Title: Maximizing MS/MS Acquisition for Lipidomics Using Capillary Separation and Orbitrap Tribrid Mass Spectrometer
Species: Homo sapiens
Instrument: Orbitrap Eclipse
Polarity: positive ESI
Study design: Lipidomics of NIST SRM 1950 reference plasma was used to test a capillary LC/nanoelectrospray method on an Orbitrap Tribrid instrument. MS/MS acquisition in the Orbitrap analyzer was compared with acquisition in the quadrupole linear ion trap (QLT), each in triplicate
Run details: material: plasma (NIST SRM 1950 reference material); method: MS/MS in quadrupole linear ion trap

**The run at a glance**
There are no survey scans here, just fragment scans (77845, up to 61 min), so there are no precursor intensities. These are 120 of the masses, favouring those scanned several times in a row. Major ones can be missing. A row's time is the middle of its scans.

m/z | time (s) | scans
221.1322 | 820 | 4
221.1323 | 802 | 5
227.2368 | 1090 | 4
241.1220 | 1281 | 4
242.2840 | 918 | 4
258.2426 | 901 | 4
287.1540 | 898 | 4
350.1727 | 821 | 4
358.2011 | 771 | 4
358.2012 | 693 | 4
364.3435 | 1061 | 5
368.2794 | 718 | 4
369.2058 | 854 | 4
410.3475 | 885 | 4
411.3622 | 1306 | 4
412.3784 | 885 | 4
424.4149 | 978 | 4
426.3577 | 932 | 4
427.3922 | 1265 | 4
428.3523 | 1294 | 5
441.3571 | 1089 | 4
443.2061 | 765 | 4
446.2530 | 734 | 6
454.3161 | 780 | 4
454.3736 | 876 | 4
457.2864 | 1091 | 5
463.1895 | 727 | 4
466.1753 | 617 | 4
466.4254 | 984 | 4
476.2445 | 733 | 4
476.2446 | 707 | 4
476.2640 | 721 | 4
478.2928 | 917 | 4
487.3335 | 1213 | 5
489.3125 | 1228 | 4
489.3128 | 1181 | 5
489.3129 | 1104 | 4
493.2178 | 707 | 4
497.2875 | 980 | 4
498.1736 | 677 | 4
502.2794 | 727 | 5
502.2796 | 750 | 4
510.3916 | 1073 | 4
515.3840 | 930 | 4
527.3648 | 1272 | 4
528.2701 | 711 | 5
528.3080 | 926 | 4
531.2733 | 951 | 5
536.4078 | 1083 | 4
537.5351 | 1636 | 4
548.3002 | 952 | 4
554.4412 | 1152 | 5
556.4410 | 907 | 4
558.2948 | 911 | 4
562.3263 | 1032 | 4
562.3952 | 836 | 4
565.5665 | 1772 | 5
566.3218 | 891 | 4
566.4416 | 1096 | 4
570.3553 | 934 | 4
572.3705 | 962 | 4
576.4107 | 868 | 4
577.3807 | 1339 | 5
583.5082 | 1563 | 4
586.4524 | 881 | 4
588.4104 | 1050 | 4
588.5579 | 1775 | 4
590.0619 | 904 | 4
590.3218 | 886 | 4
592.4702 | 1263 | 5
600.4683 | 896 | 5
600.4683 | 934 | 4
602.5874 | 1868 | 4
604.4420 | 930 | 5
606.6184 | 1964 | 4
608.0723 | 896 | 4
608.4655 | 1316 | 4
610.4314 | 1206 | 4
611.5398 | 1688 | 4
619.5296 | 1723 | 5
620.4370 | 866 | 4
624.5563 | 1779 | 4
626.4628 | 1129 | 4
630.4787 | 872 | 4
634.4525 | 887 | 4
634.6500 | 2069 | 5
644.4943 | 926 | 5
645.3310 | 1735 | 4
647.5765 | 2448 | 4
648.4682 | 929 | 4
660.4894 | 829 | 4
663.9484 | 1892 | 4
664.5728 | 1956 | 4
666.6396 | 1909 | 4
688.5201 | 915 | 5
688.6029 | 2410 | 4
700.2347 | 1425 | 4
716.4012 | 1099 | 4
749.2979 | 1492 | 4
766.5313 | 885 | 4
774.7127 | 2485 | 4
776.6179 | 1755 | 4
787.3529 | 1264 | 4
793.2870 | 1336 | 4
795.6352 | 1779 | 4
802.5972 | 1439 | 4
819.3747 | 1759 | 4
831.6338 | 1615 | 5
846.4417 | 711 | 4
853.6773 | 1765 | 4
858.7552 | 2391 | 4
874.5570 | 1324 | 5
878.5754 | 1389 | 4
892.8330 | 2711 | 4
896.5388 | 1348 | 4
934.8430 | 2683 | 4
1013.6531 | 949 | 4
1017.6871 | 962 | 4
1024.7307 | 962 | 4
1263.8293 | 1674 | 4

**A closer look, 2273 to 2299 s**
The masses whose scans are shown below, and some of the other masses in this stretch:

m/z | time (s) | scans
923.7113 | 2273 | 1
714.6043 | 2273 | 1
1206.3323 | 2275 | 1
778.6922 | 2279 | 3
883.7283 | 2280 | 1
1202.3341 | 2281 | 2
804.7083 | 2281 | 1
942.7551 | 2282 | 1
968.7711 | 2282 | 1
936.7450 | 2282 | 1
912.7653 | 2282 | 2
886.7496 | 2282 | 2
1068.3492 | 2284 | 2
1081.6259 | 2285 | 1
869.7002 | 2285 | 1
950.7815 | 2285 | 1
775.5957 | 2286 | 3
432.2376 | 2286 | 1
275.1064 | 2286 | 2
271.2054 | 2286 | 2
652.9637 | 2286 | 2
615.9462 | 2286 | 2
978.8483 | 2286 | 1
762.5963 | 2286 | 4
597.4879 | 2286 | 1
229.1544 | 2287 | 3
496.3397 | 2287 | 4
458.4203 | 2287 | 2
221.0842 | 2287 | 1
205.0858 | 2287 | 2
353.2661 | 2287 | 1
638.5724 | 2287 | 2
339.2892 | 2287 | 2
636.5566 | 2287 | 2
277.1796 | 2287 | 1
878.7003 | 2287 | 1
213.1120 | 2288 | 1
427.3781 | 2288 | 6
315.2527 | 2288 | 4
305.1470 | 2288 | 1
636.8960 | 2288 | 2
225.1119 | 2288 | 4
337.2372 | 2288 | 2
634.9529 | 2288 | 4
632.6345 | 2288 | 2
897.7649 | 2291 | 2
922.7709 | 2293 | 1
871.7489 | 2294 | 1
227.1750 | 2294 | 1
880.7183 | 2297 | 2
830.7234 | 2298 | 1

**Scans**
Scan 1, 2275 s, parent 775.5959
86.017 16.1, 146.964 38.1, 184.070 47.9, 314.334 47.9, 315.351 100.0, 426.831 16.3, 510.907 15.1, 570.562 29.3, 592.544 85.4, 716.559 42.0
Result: Best ion formula, uncertain: C42H84N2O8P+.

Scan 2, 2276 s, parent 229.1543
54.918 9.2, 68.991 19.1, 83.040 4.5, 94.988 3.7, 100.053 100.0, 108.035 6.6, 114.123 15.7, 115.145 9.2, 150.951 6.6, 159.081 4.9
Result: Best ion formula, uncertain: C11H21N2O3+. A better scan would help confirm this.

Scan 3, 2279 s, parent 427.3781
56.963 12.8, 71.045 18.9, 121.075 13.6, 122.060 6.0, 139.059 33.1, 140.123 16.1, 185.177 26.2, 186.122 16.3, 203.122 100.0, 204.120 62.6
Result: The ion is C26H51O4+. A better scan would help confirm this. Much of the strong signal is not assigned to this ion.

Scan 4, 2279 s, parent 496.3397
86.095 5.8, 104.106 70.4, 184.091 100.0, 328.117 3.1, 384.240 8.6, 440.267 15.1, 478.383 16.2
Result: The ion is C24H51NO7P+. Much of the strong signal is not assigned to this ion.

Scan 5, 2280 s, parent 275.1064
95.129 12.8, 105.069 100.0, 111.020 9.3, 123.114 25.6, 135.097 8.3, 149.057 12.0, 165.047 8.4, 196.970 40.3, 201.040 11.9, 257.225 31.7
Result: Not annotated.

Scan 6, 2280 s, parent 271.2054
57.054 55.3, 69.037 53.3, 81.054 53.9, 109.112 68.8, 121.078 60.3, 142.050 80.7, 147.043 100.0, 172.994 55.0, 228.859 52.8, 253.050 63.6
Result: No annotation.

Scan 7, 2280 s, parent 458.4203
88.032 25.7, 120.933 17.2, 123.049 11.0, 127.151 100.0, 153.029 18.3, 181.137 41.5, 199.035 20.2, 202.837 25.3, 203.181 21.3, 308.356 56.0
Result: No confident match or formula.

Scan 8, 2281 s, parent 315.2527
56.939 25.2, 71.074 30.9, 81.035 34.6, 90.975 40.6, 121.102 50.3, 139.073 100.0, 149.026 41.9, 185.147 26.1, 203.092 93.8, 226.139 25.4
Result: The ion is C18H35O4+. A better scan would help confirm this. Much of the strong signal is not assigned to this ion.

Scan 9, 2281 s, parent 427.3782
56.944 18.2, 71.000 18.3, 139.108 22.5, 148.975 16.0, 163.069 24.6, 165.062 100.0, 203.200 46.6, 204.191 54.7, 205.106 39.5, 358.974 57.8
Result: Best ion formula, uncertain: C26H51O4+. Much of the strong signal is not assigned to this ion.

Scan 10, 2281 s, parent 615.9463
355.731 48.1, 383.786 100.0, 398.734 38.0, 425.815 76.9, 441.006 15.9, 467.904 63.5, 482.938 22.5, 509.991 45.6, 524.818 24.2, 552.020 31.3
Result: Likely inorganic or metal-containing ion.

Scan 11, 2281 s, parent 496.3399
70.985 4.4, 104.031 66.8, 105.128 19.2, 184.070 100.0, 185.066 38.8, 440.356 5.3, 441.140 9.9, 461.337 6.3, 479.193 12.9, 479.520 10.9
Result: Best ion formula, uncertain: C24H51NO7P+.

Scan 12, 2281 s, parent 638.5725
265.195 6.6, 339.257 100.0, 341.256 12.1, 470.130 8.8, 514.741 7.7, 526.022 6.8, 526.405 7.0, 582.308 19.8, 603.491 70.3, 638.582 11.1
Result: Best ion formula, uncertain: C39H76NO5+.

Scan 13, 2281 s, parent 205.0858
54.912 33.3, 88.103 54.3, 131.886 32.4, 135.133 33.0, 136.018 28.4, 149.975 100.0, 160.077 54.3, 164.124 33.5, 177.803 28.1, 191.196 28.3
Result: Best ion formula, uncertain: C12H13O3+. Much of the strong signal is not assigned to this ion.

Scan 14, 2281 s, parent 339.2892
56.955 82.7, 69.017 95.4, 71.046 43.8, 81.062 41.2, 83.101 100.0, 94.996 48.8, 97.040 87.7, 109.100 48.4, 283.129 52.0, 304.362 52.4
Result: Best ion formula, uncertain: C21H39O3+. Possibly formed in the source. Much of the strong signal is not assigned to this ion.

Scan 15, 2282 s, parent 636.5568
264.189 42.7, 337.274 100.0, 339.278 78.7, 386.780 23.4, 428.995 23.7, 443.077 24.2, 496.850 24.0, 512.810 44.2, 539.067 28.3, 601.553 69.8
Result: Best ion formula, uncertain: C39H74NO5+.

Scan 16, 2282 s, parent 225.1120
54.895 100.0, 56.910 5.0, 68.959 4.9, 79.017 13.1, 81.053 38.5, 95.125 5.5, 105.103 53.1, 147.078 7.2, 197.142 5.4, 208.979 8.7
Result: The ion is C12H17O4+. A better scan would help confirm this.

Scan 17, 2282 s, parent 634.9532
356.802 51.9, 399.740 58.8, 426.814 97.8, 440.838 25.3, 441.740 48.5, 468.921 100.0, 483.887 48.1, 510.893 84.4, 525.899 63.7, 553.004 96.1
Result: Likely inorganic or metal-containing ion.

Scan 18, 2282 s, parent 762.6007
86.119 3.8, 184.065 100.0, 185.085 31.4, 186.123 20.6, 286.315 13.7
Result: The ion is C42H85NO8P+. Class: Glycerophospholipids.

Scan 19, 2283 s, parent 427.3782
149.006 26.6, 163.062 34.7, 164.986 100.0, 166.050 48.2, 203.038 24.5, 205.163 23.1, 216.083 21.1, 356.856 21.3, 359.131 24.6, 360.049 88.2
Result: The ion is C26H51O4+. A better scan would help confirm this. Much of the strong signal is not assigned to this ion.

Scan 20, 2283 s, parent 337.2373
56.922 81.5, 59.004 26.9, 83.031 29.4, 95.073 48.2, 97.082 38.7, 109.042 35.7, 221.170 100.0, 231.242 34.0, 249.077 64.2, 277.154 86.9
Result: Best ion formula, uncertain: C20H33O4+. Much of the strong signal is not assigned to this ion.

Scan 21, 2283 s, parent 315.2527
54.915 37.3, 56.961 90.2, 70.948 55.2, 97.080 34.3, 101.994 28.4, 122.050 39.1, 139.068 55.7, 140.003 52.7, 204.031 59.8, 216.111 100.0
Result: Best ion formula, uncertain: C18H35O4+. A better scan would help confirm this. Much of the strong signal is not assigned to this ion.

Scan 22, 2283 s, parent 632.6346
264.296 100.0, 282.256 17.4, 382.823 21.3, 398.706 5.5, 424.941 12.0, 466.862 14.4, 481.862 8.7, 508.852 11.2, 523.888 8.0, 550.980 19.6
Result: Likely inorganic or metal-containing ion.

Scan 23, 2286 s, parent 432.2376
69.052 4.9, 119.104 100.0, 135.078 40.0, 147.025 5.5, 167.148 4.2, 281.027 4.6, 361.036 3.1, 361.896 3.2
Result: The ion is C24H34NO6+. A better scan would help confirm this. Much of the strong signal is not assigned to this ion.

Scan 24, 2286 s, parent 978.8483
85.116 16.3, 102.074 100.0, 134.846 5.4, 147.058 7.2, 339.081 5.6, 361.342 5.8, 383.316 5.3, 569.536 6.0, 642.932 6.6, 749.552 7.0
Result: Best ion formula, uncertain: C63H112NO6+. Much of the strong signal is not assigned to this ion.

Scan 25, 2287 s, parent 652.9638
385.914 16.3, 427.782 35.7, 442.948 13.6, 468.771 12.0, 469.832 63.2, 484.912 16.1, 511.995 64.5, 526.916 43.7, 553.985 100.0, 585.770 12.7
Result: Likely inorganic or metal-containing ion.

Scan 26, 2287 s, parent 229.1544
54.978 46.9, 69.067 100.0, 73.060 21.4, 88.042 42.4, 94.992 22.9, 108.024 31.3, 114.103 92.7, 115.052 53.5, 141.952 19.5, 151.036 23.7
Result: Best ion formula, uncertain: C11H21N2O3+. A better scan would help confirm this.

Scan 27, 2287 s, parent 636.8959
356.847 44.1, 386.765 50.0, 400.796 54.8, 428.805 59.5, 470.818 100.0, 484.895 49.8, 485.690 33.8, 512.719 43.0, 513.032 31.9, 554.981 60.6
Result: Likely inorganic or metal-containing ion.

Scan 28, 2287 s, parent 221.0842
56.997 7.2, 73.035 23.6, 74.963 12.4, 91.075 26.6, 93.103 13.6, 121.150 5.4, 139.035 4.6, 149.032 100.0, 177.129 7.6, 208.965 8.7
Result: Unassigned.

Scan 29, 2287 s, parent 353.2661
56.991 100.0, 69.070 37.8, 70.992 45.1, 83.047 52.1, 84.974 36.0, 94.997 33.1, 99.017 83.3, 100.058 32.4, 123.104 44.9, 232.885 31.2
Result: Unknown.

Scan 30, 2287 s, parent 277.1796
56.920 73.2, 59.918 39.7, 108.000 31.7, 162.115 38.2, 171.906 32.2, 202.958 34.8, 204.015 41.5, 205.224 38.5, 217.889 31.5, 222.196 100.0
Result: Best ion formula, uncertain: C17H25O3+. Another ion of the same compound would help confirm this. Much of the strong signal is not assigned to this ion.

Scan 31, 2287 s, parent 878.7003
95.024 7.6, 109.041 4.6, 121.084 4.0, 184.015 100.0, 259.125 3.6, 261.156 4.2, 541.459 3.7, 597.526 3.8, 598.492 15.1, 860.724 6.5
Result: Best ion formula, uncertain: C52H97NO7P+.

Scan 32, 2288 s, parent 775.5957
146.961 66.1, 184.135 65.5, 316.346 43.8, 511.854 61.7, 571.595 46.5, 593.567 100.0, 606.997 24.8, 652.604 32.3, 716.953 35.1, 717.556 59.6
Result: Best ion formula, uncertain: C42H84N2O8P+. Much of the strong signal is not assigned to this ion.

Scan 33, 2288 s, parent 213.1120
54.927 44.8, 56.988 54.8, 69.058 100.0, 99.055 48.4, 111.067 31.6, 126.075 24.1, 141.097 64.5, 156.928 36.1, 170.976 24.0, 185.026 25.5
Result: No annotation.

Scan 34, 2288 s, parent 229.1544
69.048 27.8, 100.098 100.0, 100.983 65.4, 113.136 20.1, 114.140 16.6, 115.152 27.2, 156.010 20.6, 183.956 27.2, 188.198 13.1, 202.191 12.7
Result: Best ion formula, uncertain: C11H21N2O3+. A better scan would help confirm this. Much of the strong signal is not assigned to this ion.

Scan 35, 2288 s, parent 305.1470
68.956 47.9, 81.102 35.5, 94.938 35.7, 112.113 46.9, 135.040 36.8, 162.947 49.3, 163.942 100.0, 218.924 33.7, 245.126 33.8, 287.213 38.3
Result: Best ion formula, uncertain: C14H22N2NaO4+. Another ion of the same compound would help confirm this. Much of the strong signal is not assigned to this ion.

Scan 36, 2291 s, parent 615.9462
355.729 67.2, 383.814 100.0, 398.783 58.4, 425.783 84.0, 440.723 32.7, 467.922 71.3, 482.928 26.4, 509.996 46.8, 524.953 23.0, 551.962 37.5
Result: Likely inorganic or metal-containing ion.

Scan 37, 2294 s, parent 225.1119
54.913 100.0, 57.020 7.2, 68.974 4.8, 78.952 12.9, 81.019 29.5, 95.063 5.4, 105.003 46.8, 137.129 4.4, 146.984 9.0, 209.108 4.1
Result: The ion is C12H17O4+. A better scan would help confirm this.

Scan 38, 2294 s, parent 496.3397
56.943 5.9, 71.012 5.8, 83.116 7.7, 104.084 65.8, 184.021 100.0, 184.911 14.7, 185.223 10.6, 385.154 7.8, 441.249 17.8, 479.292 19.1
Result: Best ion formula, uncertain: C24H51NO7P+. A better scan would help confirm this. Much of the strong signal is not assigned to this ion.

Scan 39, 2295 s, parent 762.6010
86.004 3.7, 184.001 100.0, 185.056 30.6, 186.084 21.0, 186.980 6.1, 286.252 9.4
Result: Best ion formula, uncertain: C42H85NO8P+.

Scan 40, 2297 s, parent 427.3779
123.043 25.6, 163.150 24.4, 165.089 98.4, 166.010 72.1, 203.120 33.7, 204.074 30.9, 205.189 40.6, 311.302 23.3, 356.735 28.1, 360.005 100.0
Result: Best ion formula, uncertain: C26H51O4+. A better scan would help confirm this. Much of the strong signal is not assigned to this ion.

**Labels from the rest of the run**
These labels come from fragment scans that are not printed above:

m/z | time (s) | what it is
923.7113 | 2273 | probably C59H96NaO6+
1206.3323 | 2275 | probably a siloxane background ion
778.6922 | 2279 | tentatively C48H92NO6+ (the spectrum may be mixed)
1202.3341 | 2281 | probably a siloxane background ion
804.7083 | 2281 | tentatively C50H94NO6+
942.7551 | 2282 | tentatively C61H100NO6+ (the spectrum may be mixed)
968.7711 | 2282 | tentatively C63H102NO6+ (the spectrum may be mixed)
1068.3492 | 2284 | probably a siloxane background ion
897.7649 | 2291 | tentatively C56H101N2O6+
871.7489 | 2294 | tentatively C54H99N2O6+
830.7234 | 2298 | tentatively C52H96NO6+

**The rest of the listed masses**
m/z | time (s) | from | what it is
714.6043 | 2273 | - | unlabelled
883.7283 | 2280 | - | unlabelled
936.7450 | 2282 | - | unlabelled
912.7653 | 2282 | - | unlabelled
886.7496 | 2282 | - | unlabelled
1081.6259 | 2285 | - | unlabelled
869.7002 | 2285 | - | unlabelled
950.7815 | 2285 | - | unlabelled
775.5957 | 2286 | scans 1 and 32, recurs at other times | tentatively C42H84N2O8P+ (perhaps background, or a peak's tail)
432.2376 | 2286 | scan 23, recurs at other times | probably C24H34NO6+ (the spectrum may be mixed) (perhaps background, or a peak's tail)
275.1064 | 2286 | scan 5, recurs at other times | unlabelled (perhaps background, or a peak's tail)
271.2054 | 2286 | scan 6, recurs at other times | unlabelled (perhaps background, or a peak's tail)
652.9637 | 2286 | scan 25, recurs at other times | probably an inorganic or metal-containing ion (perhaps background, or a peak's tail)
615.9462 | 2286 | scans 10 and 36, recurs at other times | probably an inorganic or metal-containing ion (perhaps background, or a peak's tail)
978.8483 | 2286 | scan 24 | tentatively C63H112NO6+ (the spectrum may be mixed)
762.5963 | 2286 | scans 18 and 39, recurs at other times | C42H85NO8P+ (perhaps background, or a peak's tail)
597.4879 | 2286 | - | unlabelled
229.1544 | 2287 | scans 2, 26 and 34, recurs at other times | tentatively C11H21N2O3+ (perhaps background, or a peak's tail)
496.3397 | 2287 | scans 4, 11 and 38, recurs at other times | probably C24H51NO7P+ (the spectrum may be mixed) (perhaps background, or a peak's tail)
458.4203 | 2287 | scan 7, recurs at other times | unlabelled (perhaps background, or a peak's tail)
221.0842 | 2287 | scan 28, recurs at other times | unlabelled (perhaps background, or a peak's tail)
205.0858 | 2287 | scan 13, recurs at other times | tentatively C12H13O3+ (the spectrum may be mixed) (perhaps background, or a peak's tail)
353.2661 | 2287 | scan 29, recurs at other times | unlabelled (perhaps background, or a peak's tail)
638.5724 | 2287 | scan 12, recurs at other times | tentatively C39H76NO5+ (perhaps background, or a peak's tail)
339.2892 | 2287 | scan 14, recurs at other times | tentatively C21H39O3+ (the spectrum may be mixed) (perhaps background, or a peak's tail)
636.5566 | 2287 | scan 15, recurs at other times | tentatively C39H74NO5+ (perhaps background, or a peak's tail)
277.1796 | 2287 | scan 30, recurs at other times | tentatively C17H25O3+ (the spectrum may be mixed) (perhaps background, or a peak's tail)
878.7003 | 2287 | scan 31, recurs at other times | tentatively C52H97NO7P+ (perhaps background, or a peak's tail)
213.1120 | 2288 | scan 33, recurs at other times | unlabelled (perhaps background, or a peak's tail)
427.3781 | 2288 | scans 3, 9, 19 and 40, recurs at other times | probably C26H51O4+ (the spectrum may be mixed) (perhaps background, or a peak's tail)
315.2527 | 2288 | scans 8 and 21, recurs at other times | probably C18H35O4+ (the spectrum may be mixed) (perhaps background, or a peak's tail)
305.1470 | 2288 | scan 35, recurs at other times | tentatively C14H22N2NaO4+ (the spectrum may be mixed) (perhaps background, or a peak's tail)
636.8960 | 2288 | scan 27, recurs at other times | probably an inorganic or metal-containing ion (perhaps background, or a peak's tail)
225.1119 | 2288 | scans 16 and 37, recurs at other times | probably C12H17O4+ (perhaps background, or a peak's tail)
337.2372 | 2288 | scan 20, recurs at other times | tentatively C20H33O4+ (the spectrum may be mixed) (perhaps background, or a peak's tail)
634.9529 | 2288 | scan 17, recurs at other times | probably an inorganic or metal-containing ion (perhaps background, or a peak's tail)
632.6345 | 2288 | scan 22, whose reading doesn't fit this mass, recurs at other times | unlabelled (perhaps background, or a peak's tail)
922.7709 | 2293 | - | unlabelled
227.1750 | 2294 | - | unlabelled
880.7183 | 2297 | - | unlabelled